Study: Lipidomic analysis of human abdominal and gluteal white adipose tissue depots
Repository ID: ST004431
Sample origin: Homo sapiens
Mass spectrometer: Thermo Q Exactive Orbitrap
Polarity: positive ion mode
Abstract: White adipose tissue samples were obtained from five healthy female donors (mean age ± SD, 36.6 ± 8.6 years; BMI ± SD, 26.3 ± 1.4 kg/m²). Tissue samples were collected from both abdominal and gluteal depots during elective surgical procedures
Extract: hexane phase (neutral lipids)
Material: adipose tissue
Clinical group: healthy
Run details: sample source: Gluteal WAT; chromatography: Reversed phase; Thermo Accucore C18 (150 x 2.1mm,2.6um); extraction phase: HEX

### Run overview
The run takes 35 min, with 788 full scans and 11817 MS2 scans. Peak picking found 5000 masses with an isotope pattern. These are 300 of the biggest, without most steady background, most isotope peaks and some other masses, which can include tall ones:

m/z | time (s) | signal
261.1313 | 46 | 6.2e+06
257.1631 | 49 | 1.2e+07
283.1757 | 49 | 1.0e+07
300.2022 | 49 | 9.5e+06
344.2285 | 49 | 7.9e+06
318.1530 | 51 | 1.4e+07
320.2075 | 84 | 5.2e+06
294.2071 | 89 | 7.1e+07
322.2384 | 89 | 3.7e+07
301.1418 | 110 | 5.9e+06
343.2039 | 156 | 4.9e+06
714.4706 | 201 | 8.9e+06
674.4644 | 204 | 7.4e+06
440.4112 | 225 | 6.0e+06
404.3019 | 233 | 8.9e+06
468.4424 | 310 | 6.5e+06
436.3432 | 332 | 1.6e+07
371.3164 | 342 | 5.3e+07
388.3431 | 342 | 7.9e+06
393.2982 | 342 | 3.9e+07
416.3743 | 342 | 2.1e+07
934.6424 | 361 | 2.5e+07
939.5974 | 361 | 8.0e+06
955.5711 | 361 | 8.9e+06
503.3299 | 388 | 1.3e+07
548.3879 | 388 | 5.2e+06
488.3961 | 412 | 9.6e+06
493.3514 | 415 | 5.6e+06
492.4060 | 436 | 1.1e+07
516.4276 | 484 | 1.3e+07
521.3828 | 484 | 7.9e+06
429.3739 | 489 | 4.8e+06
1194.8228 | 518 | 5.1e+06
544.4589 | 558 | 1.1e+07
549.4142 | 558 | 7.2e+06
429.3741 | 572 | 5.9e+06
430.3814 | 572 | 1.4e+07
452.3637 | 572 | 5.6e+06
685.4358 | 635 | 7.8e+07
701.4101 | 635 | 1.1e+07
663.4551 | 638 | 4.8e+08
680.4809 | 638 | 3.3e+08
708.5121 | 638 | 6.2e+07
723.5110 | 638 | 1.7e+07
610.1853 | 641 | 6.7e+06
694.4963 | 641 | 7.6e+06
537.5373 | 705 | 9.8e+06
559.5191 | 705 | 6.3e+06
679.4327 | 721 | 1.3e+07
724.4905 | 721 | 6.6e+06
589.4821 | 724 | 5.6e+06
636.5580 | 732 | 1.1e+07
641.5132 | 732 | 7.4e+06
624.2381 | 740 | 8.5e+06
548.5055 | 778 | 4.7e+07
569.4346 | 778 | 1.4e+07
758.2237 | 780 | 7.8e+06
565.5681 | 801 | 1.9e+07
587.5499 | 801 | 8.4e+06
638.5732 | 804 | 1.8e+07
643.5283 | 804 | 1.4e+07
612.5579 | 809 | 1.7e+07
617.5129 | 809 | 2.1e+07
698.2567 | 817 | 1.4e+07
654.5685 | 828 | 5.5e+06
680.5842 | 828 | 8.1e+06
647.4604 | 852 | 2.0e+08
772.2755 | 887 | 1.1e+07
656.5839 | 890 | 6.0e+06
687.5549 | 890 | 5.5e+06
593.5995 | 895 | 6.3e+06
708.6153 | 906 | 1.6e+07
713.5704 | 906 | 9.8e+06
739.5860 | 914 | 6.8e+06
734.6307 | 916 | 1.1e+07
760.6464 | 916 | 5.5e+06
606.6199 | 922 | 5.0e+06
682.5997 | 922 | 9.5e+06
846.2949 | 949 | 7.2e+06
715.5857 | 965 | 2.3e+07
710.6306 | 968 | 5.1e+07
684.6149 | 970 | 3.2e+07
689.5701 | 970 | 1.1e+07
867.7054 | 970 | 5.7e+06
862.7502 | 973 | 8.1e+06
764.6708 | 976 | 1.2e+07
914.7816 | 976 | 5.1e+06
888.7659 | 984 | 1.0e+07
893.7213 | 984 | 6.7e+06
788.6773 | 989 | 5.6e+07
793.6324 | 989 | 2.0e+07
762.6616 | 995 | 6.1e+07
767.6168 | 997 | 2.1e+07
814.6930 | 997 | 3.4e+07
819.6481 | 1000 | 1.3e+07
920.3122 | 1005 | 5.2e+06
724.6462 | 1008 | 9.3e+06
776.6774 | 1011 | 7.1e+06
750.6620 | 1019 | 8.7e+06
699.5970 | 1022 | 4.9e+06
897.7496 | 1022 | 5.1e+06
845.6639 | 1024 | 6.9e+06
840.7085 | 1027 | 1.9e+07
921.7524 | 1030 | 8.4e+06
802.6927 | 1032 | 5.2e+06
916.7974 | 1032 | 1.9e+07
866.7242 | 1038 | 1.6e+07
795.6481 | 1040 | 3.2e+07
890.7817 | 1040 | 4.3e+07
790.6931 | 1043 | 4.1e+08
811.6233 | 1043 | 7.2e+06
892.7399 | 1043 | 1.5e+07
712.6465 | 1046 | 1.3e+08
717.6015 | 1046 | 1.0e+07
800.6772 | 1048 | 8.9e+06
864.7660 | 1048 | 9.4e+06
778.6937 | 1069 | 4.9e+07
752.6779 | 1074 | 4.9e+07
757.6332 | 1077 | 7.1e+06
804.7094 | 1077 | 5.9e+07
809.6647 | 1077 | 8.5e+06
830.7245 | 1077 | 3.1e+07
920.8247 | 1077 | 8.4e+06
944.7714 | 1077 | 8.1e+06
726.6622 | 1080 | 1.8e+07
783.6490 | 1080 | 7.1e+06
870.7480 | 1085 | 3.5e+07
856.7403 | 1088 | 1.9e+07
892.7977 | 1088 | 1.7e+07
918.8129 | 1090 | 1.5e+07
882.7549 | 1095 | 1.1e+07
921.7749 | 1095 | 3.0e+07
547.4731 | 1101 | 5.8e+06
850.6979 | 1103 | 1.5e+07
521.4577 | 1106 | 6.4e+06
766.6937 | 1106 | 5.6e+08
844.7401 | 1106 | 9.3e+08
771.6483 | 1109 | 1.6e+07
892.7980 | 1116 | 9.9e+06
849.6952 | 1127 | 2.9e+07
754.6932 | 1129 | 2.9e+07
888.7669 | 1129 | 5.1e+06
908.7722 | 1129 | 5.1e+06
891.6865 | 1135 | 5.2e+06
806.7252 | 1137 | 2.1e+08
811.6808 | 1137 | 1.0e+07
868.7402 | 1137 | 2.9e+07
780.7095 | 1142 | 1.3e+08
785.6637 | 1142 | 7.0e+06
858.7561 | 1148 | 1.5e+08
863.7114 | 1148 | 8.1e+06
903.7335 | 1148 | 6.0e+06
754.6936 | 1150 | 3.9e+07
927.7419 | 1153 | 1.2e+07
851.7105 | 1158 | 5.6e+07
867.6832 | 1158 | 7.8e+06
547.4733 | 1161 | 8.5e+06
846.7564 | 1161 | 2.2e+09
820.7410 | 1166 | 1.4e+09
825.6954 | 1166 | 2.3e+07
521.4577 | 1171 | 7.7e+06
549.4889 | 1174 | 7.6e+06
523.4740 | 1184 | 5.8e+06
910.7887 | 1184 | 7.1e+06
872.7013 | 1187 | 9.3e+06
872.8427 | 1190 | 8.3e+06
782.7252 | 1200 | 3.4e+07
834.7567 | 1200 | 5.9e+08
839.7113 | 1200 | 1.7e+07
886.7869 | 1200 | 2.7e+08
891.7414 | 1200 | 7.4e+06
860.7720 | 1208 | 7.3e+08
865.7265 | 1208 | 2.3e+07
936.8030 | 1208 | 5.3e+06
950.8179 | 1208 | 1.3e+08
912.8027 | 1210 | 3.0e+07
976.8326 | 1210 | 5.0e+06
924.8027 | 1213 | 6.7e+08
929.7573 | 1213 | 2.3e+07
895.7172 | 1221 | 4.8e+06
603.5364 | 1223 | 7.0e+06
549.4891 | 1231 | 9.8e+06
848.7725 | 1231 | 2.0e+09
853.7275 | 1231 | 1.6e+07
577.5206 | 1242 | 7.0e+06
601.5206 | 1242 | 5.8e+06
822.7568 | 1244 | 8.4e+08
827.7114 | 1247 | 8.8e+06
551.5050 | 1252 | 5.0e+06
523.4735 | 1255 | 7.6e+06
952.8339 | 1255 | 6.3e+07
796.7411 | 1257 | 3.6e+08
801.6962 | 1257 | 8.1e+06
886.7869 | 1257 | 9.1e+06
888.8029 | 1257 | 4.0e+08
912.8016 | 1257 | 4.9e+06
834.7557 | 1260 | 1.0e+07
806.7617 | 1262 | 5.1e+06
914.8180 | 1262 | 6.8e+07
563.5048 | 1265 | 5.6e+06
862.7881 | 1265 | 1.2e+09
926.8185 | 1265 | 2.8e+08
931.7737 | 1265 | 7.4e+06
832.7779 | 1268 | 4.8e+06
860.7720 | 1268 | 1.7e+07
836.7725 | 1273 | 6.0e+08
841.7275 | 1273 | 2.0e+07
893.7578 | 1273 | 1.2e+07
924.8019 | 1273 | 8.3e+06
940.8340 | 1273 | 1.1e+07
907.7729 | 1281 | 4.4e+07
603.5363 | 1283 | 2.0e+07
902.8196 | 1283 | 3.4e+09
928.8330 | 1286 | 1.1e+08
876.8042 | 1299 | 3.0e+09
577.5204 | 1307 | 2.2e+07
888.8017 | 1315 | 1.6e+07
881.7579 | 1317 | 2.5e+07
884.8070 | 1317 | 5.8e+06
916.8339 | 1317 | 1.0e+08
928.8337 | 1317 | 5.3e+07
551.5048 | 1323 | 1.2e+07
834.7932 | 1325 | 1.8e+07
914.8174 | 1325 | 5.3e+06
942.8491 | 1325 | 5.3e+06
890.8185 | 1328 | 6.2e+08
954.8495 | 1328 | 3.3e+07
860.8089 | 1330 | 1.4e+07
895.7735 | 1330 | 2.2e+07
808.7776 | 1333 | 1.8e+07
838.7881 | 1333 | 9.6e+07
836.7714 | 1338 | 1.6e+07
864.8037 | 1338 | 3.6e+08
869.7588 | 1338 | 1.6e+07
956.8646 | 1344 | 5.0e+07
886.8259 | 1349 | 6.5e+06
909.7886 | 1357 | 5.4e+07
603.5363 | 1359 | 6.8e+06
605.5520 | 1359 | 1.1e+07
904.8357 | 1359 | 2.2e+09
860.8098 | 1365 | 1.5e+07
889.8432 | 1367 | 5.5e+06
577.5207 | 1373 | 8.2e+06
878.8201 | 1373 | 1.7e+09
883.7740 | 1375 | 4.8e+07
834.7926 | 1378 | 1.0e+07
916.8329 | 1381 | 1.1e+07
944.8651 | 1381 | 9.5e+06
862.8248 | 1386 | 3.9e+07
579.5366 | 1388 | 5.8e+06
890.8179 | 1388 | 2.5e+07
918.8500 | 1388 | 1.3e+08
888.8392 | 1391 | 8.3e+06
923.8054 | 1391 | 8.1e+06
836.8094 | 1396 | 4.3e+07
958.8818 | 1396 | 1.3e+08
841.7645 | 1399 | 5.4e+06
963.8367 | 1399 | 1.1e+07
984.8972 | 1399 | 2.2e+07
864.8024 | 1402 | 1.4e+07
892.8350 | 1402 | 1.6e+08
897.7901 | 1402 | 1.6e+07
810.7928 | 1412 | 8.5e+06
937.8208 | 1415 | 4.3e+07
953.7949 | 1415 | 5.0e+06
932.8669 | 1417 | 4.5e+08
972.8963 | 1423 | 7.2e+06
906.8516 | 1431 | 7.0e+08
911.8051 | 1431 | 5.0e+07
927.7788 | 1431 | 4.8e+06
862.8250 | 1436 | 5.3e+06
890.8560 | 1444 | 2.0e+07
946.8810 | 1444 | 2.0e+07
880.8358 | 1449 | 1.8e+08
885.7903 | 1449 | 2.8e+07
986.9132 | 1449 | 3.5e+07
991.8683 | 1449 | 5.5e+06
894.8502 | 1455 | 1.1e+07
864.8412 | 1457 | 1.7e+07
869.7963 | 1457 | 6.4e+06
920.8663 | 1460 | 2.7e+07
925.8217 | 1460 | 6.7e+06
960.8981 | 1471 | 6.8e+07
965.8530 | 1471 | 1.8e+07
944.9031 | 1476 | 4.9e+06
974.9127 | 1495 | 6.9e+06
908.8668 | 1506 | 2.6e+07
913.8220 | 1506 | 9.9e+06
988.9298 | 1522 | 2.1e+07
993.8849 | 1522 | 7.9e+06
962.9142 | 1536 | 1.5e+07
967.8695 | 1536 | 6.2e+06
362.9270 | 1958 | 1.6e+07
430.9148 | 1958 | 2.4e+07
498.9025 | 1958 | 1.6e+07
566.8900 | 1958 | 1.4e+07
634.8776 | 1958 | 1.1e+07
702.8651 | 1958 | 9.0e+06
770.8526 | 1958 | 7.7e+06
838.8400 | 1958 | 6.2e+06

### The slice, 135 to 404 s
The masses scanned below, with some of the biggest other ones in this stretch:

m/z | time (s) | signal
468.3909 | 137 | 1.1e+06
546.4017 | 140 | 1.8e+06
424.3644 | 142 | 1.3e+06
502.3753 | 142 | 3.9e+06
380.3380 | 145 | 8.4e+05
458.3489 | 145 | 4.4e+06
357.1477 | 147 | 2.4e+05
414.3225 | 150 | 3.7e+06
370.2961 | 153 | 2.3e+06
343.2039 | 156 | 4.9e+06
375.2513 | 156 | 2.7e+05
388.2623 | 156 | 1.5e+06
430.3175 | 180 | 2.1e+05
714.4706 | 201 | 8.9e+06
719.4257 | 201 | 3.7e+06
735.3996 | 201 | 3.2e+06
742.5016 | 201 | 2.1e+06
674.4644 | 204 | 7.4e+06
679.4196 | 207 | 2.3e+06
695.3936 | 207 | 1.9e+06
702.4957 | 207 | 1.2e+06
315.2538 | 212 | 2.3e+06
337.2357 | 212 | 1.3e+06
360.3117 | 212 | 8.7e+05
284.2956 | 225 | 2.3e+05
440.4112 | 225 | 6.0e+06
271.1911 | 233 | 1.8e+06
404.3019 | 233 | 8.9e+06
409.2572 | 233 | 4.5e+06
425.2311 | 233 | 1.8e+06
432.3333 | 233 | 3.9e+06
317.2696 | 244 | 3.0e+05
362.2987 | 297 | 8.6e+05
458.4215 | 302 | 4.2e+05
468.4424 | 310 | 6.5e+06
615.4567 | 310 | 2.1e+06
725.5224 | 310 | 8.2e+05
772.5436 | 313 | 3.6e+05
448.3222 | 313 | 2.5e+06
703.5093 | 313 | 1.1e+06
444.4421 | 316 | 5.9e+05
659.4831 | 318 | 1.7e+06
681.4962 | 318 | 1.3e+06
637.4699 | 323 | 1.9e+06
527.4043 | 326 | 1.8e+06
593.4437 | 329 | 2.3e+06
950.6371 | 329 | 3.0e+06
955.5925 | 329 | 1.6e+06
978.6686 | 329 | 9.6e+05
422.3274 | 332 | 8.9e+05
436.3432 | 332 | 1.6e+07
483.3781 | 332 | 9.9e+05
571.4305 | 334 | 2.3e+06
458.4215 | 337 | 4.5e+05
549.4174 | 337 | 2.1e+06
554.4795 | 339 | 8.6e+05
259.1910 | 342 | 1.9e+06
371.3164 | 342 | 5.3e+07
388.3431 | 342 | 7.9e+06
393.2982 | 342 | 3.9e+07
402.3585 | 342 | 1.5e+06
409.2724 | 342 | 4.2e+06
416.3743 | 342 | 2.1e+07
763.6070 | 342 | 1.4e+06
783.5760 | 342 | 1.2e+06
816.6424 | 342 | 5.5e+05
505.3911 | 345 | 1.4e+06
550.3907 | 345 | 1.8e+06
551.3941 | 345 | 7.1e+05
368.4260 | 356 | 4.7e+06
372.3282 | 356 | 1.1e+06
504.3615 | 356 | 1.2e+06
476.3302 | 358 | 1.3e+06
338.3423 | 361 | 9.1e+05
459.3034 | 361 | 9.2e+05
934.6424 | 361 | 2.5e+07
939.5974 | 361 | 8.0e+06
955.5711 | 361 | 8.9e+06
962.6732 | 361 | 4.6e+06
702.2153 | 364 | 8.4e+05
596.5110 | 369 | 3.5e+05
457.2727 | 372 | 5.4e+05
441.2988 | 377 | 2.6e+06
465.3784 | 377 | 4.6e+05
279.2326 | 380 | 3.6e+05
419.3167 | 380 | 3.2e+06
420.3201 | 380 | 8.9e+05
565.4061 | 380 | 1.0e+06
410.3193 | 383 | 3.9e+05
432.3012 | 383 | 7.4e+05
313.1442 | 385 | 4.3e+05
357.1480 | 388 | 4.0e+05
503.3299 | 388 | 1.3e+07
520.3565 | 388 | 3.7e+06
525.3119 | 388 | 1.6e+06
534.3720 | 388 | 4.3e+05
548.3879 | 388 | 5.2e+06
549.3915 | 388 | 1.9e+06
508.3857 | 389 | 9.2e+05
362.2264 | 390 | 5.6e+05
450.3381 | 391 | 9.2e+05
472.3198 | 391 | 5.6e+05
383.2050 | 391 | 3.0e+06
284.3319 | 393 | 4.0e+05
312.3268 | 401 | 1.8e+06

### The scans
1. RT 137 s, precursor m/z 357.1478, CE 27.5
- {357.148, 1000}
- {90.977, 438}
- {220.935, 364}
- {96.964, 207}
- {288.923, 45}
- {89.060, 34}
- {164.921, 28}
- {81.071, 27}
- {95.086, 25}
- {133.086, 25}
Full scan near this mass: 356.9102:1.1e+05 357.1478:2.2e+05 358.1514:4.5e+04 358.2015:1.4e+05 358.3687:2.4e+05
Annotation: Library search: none. No confident formula. By mass alone: 95.086 C7H11+, 89.060 C4H9O2+, 81.071 C6H9+.

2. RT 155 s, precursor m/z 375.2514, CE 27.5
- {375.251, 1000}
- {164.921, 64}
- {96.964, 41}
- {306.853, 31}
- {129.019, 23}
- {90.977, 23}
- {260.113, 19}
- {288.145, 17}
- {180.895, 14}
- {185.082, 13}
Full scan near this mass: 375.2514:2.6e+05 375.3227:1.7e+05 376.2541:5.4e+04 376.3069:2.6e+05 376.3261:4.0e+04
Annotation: Composition C21H36NaO4+; not identified further. Another ion of the same compound would help confirm this.

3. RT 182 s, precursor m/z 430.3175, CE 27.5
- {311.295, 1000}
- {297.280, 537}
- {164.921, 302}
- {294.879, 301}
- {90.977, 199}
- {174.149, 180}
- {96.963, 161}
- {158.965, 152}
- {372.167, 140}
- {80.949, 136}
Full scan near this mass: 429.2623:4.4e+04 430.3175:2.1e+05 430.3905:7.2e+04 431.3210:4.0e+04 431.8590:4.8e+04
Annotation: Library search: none. No confident formula.

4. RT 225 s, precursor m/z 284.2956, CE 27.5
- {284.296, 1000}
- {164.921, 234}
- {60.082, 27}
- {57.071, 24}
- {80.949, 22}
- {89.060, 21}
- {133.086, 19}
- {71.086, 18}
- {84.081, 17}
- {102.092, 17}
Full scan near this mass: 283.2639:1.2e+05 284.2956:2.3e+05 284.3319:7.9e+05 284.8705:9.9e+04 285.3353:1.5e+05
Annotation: Composition C18H38NO+; not identified further. This scan alone may not settle the call. The spectrum may be mixed.

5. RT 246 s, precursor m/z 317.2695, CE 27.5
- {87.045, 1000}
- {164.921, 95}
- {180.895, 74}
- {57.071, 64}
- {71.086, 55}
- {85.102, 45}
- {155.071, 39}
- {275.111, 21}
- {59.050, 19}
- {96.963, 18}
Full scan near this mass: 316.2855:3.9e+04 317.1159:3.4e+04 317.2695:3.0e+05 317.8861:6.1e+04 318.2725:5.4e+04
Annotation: Peaks explained: 87.045 C4H7O2+, 85.102 C6H13+, 71.086 C5H11+, 57.071 C4H9+. C18H37O4+; most likely C18H36O4 as [M+H]+. No structure assigned.

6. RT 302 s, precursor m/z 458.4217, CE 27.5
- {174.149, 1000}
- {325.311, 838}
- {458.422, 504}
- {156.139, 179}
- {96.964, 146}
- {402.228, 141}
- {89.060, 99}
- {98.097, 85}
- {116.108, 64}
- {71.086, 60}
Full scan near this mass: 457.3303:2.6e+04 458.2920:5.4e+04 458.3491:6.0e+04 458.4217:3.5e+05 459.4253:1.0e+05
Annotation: Composition C27H56NO4+; not identified further. Likely class: Fatty Acyls.

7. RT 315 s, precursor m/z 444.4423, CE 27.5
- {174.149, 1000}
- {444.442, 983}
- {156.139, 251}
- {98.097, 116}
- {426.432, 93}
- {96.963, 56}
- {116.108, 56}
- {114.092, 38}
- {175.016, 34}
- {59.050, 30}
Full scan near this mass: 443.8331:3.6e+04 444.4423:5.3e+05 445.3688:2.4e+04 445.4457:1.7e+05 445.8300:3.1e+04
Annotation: C27H58NO3+; most likely C27H57NO3 as [M+H]+. No structure assigned.
Ranked candidates for C27H57NO3 [M+H]+: CCCCCCCCCCCCCCCCCCOC(C)CN(CC(C)O)CC(C)O (in silico) (0.10); something else (0.90)

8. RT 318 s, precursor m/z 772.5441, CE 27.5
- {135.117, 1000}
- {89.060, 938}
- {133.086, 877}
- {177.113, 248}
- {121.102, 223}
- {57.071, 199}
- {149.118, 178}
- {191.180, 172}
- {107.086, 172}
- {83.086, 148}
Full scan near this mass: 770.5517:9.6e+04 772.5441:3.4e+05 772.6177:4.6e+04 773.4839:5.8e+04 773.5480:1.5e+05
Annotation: Tentative composition C38H78NO14+. The call may need more than this one scan.

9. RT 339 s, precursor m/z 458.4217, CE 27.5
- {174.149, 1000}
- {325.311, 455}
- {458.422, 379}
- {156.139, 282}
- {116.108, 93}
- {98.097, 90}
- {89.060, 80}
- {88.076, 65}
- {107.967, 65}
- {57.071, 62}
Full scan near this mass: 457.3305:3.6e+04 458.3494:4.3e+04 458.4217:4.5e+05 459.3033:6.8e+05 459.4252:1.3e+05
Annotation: Assigned product ions: 174.149 C9H20NO2+, 156.139 C9H18NO+, 116.108 C6H14NO+, 98.097 C6H12N+. C27H56NO4+; most likely C27H55NO4 as [M+H]+. No structure assigned. Likely class: Fatty Acyls.
Ranked candidates for C27H55NO4 [M+H]+: CCCCCCCCCCCCCCCCCC(=O)OC(C)CN(CC(C)O)CC(C)O (in silico) (0.10); something else (0.90)

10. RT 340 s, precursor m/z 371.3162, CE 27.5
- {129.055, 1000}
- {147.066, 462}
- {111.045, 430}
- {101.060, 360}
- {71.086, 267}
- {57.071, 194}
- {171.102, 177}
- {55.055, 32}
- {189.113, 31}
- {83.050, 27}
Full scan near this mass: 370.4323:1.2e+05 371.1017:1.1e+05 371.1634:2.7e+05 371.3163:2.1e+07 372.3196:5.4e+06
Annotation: Fragment formulas: 147.066 C6H11O4+, 129.055 C6H9O3+, 111.045 C6H7O2+. C22H42O4, seen as [M+H]+. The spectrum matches Di(2-ethylhexyl) adipate, CCCCC(CC)COC(=O)CCCCC(=O)OCC(CC)CCCC (MSI level 2). No standard was run, so an isomer is possible.

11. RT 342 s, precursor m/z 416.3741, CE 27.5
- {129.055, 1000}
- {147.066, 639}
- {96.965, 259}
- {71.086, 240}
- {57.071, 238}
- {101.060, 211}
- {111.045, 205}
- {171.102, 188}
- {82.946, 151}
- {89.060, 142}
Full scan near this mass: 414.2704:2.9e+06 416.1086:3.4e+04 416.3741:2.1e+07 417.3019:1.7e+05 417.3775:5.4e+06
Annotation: Fragment formulas: 147.066 C6H11O4+, 129.055 C6H9O3+, 71.086 C5H11+. C24H50NO4+; most likely C24H46O4 as [M+NH4]+. No structure assigned. Likely class: Fatty Acyls.
Ranked candidates for C24H46O4 [M+NH4]+: 1-O-pentadecyl 6-O-propan-2-yl hexanedioate, CCCCCCCCCCCCCCCOC(=O)CCCCC(=O)OC(C)C (0.16); bis(2-ethylheptyl) hexanedioate, CCCCCC(CC)COC(=O)CCCCC(=O)OCC(CC)CCCCC (in silico) (0.03); something else (0.81)

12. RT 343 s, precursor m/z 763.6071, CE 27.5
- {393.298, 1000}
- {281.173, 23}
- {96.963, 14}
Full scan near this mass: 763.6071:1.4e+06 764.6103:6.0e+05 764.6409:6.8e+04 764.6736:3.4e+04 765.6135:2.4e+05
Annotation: Comes out with scan 10, and together they fit one molecule, C22H42O4, as [M+H]+ there and [2M+Na]+ here. That would make the ion C44H84NaO8+.

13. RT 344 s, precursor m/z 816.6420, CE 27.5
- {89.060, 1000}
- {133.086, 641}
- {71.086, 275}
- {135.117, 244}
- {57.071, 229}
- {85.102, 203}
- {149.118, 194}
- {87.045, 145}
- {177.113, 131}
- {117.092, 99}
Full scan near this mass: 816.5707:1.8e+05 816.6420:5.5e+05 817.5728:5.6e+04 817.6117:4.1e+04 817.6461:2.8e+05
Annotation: Assigned ions: 133.086 C6H13O3+, 89.060 C4H9O2+, 87.045 C4H7O2+, 85.102 C6H13+, 71.086 C5H11+, 57.071 C4H9+. C42H90NO13+; most likely C42H86O13 as [M+NH4]+. No structure assigned.
Ranked candidates for C42H86O13 [M+NH4]+: CCCCCCCCCCCCCCCCCCOCCOCCOCCOCCOCCOCCOCCOCCOCCOCCOCCOCCO (0.49); something else (0.51)

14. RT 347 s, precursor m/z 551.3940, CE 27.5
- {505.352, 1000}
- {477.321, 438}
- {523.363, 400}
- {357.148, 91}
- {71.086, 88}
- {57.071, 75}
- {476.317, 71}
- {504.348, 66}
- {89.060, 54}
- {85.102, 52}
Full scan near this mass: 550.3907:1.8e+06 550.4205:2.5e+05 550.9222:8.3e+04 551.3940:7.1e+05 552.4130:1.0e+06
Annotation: Tentative composition C30H56NaO7+. The call may need more than this one scan.

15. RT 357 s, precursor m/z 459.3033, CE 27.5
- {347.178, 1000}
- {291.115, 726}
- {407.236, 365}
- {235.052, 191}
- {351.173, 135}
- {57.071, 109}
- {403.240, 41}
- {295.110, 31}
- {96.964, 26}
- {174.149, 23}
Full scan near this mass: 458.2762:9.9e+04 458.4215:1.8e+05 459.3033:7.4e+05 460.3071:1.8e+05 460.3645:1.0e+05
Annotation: [M+H]+ of C28H43O3P; best candidate, uncertain: bis(2,4-ditert-butylphenyl) hydrogen phosphite, CC(C)(C)c1ccc(OP(O)Oc2ccc(C(C)(C)C)cc2C(C)(C)C)c(C(C)(C)C)c1.
Ranked candidates for C28H43O3P [M+H]+: bis(2,4-ditert-butylphenyl) hydrogen phosphite, CC(C)(C)c1ccc(OP(O)Oc2ccc(C(C)(C)C)cc2C(C)(C)C)c(C(C)(C)C)c1 (0.60); something else (0.40)

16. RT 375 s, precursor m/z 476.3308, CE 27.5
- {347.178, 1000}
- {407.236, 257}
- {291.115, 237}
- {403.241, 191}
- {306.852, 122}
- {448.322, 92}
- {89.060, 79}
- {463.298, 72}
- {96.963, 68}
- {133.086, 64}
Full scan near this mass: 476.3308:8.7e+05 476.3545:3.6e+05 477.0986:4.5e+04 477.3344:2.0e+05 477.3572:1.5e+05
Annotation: This mass peaks at the same time as that of scan 15, and together they fit one molecule, C28H43O3P, as [M+H]+ there and [M+NH4]+ here. [M+NH4]+ of C28H43O3P; best candidate, uncertain: bis(2,4-ditert-butylphenyl) hydrogen phosphite, CC(C)(C)c1ccc(OP(O)Oc2ccc(C(C)(C)C)cc2C(C)(C)C)c(C(C)(C)C)c1.
Ranked candidates for C28H43O3P [M+NH4]+: bis(2,4-ditert-butylphenyl) hydrogen phosphite, CC(C)(C)c1ccc(OP(O)Oc2ccc(C(C)(C)C)cc2C(C)(C)C)c(C(C)(C)C)c1 (0.54); something else (0.46)

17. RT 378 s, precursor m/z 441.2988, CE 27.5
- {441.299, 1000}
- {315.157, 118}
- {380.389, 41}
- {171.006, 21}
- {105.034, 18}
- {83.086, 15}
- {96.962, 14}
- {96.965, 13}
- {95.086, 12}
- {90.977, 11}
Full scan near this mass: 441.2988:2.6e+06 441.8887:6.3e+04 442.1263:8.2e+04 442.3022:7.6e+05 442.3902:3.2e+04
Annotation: [M+Na]+ of C26H42O4; probably Diisononyl phthalate, CC(C)CCCCCCOC(=O)c1ccccc1C(=O)OCCCCCCC(C)C or a near isomer.

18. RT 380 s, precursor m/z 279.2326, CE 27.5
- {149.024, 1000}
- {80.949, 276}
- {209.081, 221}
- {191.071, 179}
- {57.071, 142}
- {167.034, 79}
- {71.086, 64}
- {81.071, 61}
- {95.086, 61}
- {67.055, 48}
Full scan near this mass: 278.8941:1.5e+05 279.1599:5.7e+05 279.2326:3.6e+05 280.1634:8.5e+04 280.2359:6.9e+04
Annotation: Composition C18H31O2+; not identified further. Another ion of the same compound would help confirm this. Much of the strong signal is not assigned to this ion. The spectrum may be mixed.

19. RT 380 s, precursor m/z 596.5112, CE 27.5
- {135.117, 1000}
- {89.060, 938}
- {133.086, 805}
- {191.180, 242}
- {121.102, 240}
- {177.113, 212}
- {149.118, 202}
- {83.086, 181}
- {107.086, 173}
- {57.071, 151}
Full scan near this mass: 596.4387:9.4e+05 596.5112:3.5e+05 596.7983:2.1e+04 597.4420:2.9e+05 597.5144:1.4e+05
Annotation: Tentatively CCCCCCCCCCCCCCCCCCOCCOCCOCCOCCOCCOCCOCCO or a related isomer (C32H66O8, [M+NH4]+). The spectrum may be mixed.

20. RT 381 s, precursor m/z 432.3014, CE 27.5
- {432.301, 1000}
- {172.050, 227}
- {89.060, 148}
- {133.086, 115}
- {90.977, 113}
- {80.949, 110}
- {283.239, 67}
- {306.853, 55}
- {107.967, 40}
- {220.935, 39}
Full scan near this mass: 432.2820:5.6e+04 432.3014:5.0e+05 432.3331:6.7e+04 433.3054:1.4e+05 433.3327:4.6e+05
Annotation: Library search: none. No confident formula. By mass alone: 133.086 C6H13O3+, 89.060 C4H9O2+. Often a marker: 133.086 (polyethylene glycol unit), 89.060 (polyethylene glycol unit); isomers are possible.

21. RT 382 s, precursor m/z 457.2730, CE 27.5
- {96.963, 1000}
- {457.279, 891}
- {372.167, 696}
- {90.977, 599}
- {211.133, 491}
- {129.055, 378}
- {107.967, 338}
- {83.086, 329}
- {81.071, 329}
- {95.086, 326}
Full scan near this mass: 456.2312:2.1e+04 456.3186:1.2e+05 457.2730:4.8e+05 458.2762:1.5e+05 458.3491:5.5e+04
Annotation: Comes out with scan 17, and together they fit one molecule, C26H42O4, as [M+Na]+ there and [M+K]+ here. Without that clue: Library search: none. No confident formula. By mass alone: 95.086 C7H11+, 83.086 C6H11+, 81.071 C6H9+.

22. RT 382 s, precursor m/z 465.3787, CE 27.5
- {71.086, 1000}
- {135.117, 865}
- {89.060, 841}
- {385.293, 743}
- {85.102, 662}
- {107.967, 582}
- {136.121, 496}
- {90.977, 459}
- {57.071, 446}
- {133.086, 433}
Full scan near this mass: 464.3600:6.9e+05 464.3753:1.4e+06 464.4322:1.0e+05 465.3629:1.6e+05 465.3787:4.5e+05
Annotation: Tentative composition C25H53O7+. The call may need more than this one scan.
Ranked candidates for C25H52O7 [M+H]+: CCCCCCCCCCCCCOCCOCCOCCOCCOCCOCCO (0.29); CC(C)CCCCCCCCCCOCCOCCOCCOCCOCCOCCO (0.04); something else (0.67)

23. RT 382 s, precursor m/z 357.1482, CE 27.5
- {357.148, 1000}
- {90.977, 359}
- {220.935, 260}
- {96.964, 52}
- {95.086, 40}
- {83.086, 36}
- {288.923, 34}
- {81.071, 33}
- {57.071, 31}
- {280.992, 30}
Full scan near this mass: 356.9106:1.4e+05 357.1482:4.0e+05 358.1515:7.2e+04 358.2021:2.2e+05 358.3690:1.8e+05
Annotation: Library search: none. No confident formula. By mass alone: 95.086 C7H11+, 83.086 C6H11+, 81.071 C6H9+, 57.071 C4H9+.

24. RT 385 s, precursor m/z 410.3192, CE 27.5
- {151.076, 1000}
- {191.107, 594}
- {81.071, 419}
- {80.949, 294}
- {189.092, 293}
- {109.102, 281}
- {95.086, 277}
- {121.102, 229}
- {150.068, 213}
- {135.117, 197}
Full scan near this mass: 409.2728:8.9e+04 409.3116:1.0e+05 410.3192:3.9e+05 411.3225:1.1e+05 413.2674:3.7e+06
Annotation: Fragments: 191.107 C12H15O2+, 189.092 C12H13O2+, 151.076 C9H11O2+, 109.102 C8H13+, 95.086 C7H11+, 81.071 C6H9+. Formula only (level 4): ion C28H42O2+; adduct uncertain.

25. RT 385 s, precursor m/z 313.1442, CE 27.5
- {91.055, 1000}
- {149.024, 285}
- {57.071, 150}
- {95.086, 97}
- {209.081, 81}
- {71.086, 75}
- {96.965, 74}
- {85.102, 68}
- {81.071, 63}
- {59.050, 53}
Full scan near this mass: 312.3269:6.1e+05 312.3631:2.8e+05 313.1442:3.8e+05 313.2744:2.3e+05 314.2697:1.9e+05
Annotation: Fragments: 209.081 C11H13O4+, 149.024 C8H5O3+, 95.086 C7H11+, 91.055 C7H7+, 71.086 C5H11+, 57.071 C4H9+. [M+H]+ of C19H20O4; probably Benzyl butyl phthalate, CCCCOC(=O)c1ccccc1C(=O)OCc1ccccc1 or a near isomer. The spectrum may be mixed.

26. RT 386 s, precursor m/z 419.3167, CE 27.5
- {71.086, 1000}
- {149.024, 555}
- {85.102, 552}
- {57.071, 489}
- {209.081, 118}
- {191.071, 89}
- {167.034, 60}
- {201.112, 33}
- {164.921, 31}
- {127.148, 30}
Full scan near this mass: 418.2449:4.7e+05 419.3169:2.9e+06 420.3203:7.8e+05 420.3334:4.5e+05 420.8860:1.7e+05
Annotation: Appears at about the same time as scan 17, and together they fit one molecule, C26H42O4, as [M+Na]+ there and [M+H]+ here. Going by this scan only: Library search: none. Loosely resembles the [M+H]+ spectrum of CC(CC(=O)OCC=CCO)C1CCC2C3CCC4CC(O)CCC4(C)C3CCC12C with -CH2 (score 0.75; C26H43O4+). Formula candidates: C26H43O4+, score 0.89. If right, neutral C26H42O4, [M+H]+. By mass alone: 85.102 C6H13+, 71.086 C5H11+.

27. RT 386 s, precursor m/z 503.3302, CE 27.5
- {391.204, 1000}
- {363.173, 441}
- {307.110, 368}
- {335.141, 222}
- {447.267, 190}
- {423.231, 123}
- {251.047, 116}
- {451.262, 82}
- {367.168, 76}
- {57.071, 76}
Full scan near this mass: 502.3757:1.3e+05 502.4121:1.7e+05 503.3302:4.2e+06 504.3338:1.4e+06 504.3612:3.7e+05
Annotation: [M+H]+ of C30H47O4P; best candidate, uncertain: bis(2,4-ditert-butylphenyl) ethyl phosphate, CCOP(=O)(Oc1ccc(C(C)(C)C)cc1C(C)(C)C)Oc1ccc(C(C)(C)C)cc1C(C)(C)C.
Ranked candidates for C30H47O4P [M+H]+: bis(2,4-ditert-butylphenyl) ethyl phosphate, CCOP(=O)(Oc1ccc(C(C)(C)C)cc1C(C)(C)C)Oc1ccc(C(C)(C)C)cc1C(C)(C)C (0.66); something else (0.34)

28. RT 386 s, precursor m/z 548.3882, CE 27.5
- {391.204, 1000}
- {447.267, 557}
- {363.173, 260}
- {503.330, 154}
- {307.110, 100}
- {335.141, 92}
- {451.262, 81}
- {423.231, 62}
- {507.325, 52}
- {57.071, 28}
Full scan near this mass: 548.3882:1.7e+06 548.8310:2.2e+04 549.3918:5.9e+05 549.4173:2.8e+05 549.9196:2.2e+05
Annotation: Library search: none. Formula candidates: C32H55NO4P+, score 0.32.

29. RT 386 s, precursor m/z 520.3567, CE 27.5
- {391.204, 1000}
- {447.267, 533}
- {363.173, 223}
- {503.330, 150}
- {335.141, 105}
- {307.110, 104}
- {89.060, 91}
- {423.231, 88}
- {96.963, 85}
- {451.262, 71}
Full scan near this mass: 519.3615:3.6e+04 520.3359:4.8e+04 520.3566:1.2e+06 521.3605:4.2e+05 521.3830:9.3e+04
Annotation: Appears at about the same time as scan 27, and together they fit one molecule, C30H47O4P, as [M+H]+ there and [M+NH4]+ here. [M+NH4]+ of C30H47O4P; best candidate, uncertain: bis(2,4-ditert-butylphenyl) ethyl phosphate, CCOP(=O)(Oc1ccc(C(C)(C)C)cc1C(C)(C)C)Oc1ccc(C(C)(C)C)cc1C(C)(C)C.
Ranked candidates for C30H47O4P [M+NH4]+: bis(2,4-ditert-butylphenyl) ethyl phosphate, CCOP(=O)(Oc1ccc(C(C)(C)C)cc1C(C)(C)C)Oc1ccc(C(C)(C)C)cc1C(C)(C)C (0.60); something else (0.40)

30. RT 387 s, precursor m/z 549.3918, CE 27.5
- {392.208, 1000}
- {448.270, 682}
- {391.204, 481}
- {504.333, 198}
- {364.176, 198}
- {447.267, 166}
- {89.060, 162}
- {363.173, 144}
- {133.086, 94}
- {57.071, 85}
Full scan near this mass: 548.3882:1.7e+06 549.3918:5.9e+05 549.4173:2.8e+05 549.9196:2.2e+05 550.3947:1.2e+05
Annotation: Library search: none. No confident formula. By mass alone: 133.086 C6H13O3+, 89.060 C4H9O2+, 57.071 C4H9+. Often a marker: 89.060 (polyethylene glycol unit); isomers are possible.

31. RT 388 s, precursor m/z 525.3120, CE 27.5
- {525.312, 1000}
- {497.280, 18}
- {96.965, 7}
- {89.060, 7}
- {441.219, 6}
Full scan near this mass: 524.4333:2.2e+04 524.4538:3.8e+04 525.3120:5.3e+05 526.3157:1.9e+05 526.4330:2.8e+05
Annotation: Appears at about the same time as scan 27, and together they fit one molecule, C30H47O4P, as [M+H]+ there and [M+Na]+ here. The ion is then C30H47NaO4P+.

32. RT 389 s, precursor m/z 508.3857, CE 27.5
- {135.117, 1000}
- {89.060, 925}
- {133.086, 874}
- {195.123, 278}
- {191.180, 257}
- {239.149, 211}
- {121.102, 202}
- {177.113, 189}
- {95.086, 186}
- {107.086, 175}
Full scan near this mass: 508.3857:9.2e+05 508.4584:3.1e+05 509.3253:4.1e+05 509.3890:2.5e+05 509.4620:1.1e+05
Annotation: C26H54NO8+; most likely C26H50O8 as [M+NH4]+. No structure assigned.

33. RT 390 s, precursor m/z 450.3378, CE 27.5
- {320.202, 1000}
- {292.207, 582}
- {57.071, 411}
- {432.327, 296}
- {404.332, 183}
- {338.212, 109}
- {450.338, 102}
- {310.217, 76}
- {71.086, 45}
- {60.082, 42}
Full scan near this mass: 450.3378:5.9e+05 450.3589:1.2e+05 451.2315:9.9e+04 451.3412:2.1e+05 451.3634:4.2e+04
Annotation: Fragments: 320.202 C22H26NO+, 292.207 C21H26N+, 57.071 C4H9+. Ion C30H44NO2+; neutral C30H43NO2, RDBE 10; structure open.

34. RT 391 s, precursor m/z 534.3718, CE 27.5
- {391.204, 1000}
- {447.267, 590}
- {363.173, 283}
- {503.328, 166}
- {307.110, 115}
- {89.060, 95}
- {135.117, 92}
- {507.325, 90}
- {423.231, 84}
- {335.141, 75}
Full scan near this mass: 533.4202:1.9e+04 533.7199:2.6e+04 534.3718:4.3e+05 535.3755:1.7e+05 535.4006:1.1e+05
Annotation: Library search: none. No confident formula. By mass alone: 89.060 C4H9O2+.

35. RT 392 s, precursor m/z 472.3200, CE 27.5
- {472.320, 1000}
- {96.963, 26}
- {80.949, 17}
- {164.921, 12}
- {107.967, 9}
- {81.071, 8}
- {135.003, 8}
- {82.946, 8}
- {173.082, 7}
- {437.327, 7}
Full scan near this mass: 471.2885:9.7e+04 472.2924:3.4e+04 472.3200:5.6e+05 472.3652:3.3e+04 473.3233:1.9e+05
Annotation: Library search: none. No confident formula. By mass alone: 173.082 C8H13O4+, 81.071 C6H9+.

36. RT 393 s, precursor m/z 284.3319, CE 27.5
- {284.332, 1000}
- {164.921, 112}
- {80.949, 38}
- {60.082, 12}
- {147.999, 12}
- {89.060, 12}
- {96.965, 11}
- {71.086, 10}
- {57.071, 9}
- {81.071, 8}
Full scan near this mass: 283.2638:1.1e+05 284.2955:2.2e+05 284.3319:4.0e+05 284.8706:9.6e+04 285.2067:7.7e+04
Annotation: Tentative composition C19H42N+. The call may need more than this one scan.

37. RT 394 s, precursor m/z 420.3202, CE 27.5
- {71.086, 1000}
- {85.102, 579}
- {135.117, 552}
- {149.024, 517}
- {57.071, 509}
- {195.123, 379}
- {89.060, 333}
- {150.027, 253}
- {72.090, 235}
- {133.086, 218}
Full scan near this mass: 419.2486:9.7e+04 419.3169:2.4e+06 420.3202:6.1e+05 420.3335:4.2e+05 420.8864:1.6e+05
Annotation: Tentatively Diisononyl phthalate, CC(C)CCCCCCOC(=O)c1ccccc1C(=O)OCCCCCCC(C)C or a related isomer (C26H42O4, [M+H]+). Likely class: Benzene and substituted derivatives. What was isolated is the M+1 isotope of that ion.

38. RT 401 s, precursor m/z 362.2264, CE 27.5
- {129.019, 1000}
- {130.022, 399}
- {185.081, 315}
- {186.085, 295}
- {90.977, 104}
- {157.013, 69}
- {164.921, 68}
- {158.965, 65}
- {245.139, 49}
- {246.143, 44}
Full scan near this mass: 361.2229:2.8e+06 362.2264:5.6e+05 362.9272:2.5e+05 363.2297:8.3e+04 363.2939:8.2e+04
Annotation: [M+H]+ of C18H32O7, probably Tributyl citrate, CCCCOC(=O)CC(O)(CC(=O)OCCCC)C(=O)OCCCC. Likely class: Carboxylic acids and derivatives. What was isolated is the M+1 isotope of that ion.

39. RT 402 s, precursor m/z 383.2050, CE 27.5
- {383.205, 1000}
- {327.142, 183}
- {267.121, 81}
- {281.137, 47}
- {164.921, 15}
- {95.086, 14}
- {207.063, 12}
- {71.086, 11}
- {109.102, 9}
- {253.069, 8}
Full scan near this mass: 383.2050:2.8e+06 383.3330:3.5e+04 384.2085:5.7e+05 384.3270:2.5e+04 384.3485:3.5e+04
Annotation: [M+Na]+ of C18H32O7, probably Tributyl citrate, CCCCOC(=O)CC(O)(CC(=O)OCCCC)C(=O)OCCCC.
Ranked candidates for C18H32O7 [M+Na]+: Tributyl citrate, CCCCOC(=O)CC(O)(CC(=O)OCCCC)C(=O)OCCCC (0.89); tris(2-methylpropyl) 2-hydroxypropane-1,2,3-tricarboxylate, CC(C)COC(=O)CC(O)(CC(=O)OCC(C)C)C(=O)OCC(C)C (0.06); something else (0.05)

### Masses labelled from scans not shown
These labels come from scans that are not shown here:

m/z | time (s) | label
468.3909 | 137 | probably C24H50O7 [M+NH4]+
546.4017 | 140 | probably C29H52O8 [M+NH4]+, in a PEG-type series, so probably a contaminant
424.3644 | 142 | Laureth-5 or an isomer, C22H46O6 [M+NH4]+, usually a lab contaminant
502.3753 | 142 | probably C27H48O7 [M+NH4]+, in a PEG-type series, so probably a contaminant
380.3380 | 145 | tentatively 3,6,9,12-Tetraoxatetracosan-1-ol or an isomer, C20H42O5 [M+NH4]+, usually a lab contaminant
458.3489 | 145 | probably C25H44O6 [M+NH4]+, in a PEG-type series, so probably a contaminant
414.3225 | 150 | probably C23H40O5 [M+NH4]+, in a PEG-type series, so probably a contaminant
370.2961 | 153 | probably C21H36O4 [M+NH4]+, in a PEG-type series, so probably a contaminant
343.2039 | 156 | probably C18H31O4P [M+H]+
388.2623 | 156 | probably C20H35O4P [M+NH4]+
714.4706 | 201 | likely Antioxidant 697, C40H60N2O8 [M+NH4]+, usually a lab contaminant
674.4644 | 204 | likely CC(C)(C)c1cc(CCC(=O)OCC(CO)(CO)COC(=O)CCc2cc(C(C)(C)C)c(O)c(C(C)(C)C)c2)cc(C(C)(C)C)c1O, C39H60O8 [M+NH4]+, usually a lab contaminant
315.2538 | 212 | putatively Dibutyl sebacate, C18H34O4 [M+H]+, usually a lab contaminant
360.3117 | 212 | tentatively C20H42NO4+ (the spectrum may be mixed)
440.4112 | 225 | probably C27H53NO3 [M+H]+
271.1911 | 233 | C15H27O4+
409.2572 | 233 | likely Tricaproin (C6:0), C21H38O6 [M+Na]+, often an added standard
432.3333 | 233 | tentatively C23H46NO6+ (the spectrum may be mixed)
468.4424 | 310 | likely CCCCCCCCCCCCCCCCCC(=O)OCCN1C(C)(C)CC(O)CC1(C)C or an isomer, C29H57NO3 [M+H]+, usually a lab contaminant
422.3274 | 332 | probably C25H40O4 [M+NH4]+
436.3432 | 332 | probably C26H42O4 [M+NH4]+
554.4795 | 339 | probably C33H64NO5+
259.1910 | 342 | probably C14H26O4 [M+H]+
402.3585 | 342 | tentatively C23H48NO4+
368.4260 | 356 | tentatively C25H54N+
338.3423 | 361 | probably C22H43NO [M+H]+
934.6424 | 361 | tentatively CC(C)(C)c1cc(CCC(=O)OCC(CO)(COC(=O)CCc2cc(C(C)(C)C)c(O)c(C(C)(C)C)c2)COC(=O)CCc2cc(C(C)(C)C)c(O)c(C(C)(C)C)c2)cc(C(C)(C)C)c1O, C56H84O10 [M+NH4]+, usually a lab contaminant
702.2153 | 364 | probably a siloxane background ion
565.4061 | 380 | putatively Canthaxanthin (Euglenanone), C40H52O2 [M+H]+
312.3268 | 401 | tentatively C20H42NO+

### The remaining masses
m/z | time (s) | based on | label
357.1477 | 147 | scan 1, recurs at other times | not assigned (perhaps background, or a peak's tail)
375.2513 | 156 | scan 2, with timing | probably [M+Na]+ of the molecule that gives 370.2961 (C21H36O4), in a PEG-type series, so probably a contaminant
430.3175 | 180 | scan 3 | not assigned
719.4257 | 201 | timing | probably [M+Na]+ of the molecule that gives 714.4706 (likely Antioxidant 697), usually a lab contaminant
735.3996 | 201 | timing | probably [M+K]+ of the molecule that gives 714.4706 (likely Antioxidant 697), usually a lab contaminant
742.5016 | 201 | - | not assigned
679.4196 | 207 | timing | probably [M+Na]+ of the molecule that gives 674.4644 (C39H60O8), usually a lab contaminant
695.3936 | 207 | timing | probably [M+K]+ of the molecule that gives 674.4644 (C39H60O8), usually a lab contaminant
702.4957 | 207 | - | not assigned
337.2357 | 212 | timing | probably [M+Na]+ of the molecule that gives 315.2538 (putatively Dibutyl sebacate), usually a lab contaminant
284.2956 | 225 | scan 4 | probably C18H38NO+ (the spectrum may be mixed)
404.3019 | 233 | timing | probably [M+NH4]+ of the molecule that gives 409.2572 (likely Tricaproin (C6:0)), often an added standard
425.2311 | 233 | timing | probably [M+K]+ of the molecule that gives 409.2572 (likely Tricaproin (C6:0)), often an added standard
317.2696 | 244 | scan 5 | probably C18H36O4 [M+H]+
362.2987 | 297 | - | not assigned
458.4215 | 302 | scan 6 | C27H56NO4+
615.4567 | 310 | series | probably a PEG-type polymer or detergent, one of a series 44.026 Da apart in neutral mass
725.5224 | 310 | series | probably a PEG-type polymer or detergent, one of a series 44.026 Da apart in neutral mass
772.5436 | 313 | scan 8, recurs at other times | tentatively C38H78NO14+ (perhaps background, or a peak's tail)
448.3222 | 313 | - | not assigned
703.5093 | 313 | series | probably a PEG-type polymer or detergent, one of a series 44.026 Da apart in neutral mass
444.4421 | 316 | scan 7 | probably C27H57NO3 [M+H]+
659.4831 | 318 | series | probably a PEG-type polymer or detergent, one of a series 44.026 Da apart in neutral mass
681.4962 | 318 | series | probably a PEG-type polymer or detergent, one of a series 44.026 Da apart in neutral mass
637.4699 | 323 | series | probably a PEG-type polymer or detergent, one of a series 44.026 Da apart in neutral mass
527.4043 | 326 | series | probably a PEG-type polymer or detergent, one of a series 44.026 Da apart in neutral mass
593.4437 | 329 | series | probably a PEG-type polymer or detergent, one of a series 44.026 Da apart in neutral mass
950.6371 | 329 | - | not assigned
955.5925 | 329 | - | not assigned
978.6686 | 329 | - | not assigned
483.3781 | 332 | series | probably a PEG-type polymer or detergent, one of a series 44.026 Da apart in neutral mass
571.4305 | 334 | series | probably a PEG-type polymer or detergent, one of a series 44.026 Da apart in neutral mass
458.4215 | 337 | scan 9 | probably C27H55NO4 [M+H]+
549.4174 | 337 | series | probably a PEG-type polymer or detergent, one of a series 44.026 Da apart in neutral mass
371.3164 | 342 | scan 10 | putatively Di(2-ethylhexyl) adipate, C22H42O4 [M+H]+, usually a lab contaminant
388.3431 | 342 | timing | probably [M+NH4]+ of the molecule that gives 371.3164 (putatively Di(2-ethylhexyl) adipate), usually a lab contaminant
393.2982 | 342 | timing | probably [M+Na]+ of the molecule that gives 371.3164 (putatively Di(2-ethylhexyl) adipate), usually a lab contaminant
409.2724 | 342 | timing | probably [M+K]+ of the molecule that gives 371.3164 (putatively Di(2-ethylhexyl) adipate), usually a lab contaminant
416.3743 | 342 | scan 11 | probably C24H46O4 [M+NH4]+
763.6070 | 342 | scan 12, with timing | probably [2M+Na]+ of the molecule that gives 371.3164 (putatively Di(2-ethylhexyl) adipate), usually a lab contaminant
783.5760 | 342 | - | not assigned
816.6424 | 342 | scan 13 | probably C42H86O13 [M+NH4]+
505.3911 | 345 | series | probably a PEG-type polymer or detergent, one of a series 44.026 Da apart in neutral mass
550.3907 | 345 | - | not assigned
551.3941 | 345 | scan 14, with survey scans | probably an isotope peak of 550.3907, and not the ion that its scan alone suggests
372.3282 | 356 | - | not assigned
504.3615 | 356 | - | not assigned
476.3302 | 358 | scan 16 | tentatively bis(2,4-ditert-butylphenyl) hydrogen phosphite, C28H43O3P [M+NH4]+, usually a lab contaminant
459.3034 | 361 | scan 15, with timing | probably [M+H]+ of the molecule that gives 476.3302 (C28H43O3P), usually a lab contaminant
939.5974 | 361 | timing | probably [M+Na]+ of the molecule that gives 934.6424 (C56H84O10), usually a lab contaminant
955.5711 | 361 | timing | probably [M+K]+ of the molecule that gives 934.6424 (C56H84O10), usually a lab contaminant
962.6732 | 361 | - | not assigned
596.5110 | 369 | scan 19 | tentatively CCCCCCCCCCCCCCCCCCOCCOCCOCCOCCOCCOCCOCCO or an isomer, C32H66O8 [M+NH4]+ (the spectrum may be mixed), usually a lab contaminant
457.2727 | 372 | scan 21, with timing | probably [M+K]+ of the molecule that gives 441.2988 (likely Diisononyl phthalate or an isomer), usually a lab contaminant
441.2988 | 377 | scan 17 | likely Diisononyl phthalate or an isomer, C26H42O4 [M+Na]+, usually a lab contaminant
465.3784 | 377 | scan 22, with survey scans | probably an isotope peak of 464.3751, and not the ion that its scan alone suggests
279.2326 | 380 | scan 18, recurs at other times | probably C18H31O2+ (the spectrum may be mixed) (perhaps background, or a peak's tail)
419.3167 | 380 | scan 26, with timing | probably [M+H]+ of the molecule that gives 441.2988 (likely Diisononyl phthalate or an isomer), usually a lab contaminant
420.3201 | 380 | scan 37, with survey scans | probably an isotope peak of 419.3167
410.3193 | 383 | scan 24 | C28H42O2+
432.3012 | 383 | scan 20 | not assigned
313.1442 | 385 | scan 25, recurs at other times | likely Benzyl butyl phthalate or an isomer, C19H20O4 [M+H]+ (the spectrum may be mixed), usually a lab contaminant (perhaps background, or a peak's tail)
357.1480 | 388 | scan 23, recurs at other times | not assigned (perhaps background, or a peak's tail)
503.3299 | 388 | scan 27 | tentatively bis(2,4-ditert-butylphenyl) ethyl phosphate, C30H47O4P [M+H]+, usually a lab contaminant
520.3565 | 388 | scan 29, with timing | probably [M+NH4]+ of the molecule that gives 503.3299 (tentatively bis(2,4-ditert-butylphenyl) ethyl phosphate), usually a lab contaminant
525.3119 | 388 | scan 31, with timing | probably [M+Na]+ of the molecule that gives 503.3299 (tentatively bis(2,4-ditert-butylphenyl) ethyl phosphate), usually a lab contaminant
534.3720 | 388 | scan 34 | not assigned
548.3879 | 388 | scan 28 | not assigned
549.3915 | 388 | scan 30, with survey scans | probably an isotope peak of 548.3879
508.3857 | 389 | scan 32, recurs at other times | probably C26H50O8 [M+NH4]+ (perhaps background, or a peak's tail)
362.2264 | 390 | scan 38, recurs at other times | perhaps an isotope peak of C18H33O7+ (perhaps background, or a peak's tail)
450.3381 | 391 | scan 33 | C30H44NO2+
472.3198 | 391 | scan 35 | not assigned
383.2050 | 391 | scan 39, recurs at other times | likely Tributyl citrate, C18H32O7 [M+Na]+, usually a lab contaminant (perhaps background, or a peak's tail)
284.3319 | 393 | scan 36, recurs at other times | tentatively C19H42N+ (perhaps background, or a peak's tail)

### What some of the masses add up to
- At 153 s, 2 masses probably come from one molecule, C21H36O4, in a PEG-type series, so probably a contaminant: 370.2961 [M+NH4]+ and 375.2513 [M+Na]+.
- At 201 s, 3 masses probably come from one molecule, likely Antioxidant 697 (C40H60N2O8), usually a lab contaminant: 714.4706 [M+NH4]+, 719.4257 [M+Na]+ and 735.3996 [M+K]+.
- At 204 s, 3 masses probably come from one molecule, likely CC(C)(C)c1cc(CCC(=O)OCC(CO)(CO)COC(=O)CCc2cc(C(C)(C)C)c(O)c(C(C)(C)C)c2)cc(C(C)(C)C)c1O (C39H60O8), usually a lab contaminant: 674.4644 [M+NH4]+, 679.4196 [M+Na]+ and 695.3936 [M+K]+.
- At 212 s, 2 masses probably come from one molecule, putatively Dibutyl sebacate (C18H34O4), usually a lab contaminant: 315.2538 [M+H]+ and 337.2357 [M+Na]+.
- At 233 s, 3 masses probably come from one molecule, likely Tricaproin (C6:0) (C21H38O6), often an added standard: 409.2572 [M+Na]+, 404.3019 [M+NH4]+ and 425.2311 [M+K]+.
- At 342 s, 5 masses probably come from one molecule, putatively Di(2-ethylhexyl) adipate (C22H42O4), usually a lab contaminant: 371.3164 [M+H]+, 393.2982 [M+Na]+, 388.3431 [M+NH4]+, 409.2724 [M+K]+ and 763.6070 [2M+Na]+.
- At 358 s, 2 masses probably come from one molecule, tentatively bis(2,4-ditert-butylphenyl) hydrogen phosphite (C28H43O3P), usually a lab contaminant: 476.3302 [M+NH4]+ and 459.3034 [M+H]+.
- At 361 s, 3 masses probably come from one molecule, tentatively CC(C)(C)c1cc(CCC(=O)OCC(CO)(COC(=O)CCc2cc(C(C)(C)C)c(O)c(C(C)(C)C)c2)COC(=O)CCc2cc(C(C)(C)C)c(O)c(C(C)(C)C)c2)cc(C(C)(C)C)c1O (C56H84O10), usually a lab contaminant: 934.6424 [M+NH4]+, 939.5974 [M+Na]+ and 955.5711 [M+K]+.
- At 377 s, 3 masses probably come from one molecule, likely Diisononyl phthalate or an isomer (C26H42O4), usually a lab contaminant: 441.2988 [M+Na]+, 419.3167 [M+H]+ and 457.2727 [M+K]+.
- At 388 s, 3 masses probably come from one molecule, tentatively bis(2,4-ditert-butylphenyl) ethyl phosphate (C30H47O4P), usually a lab contaminant: 503.3299 [M+H]+, 525.3119 [M+Na]+ and 520.3565 [M+NH4]+.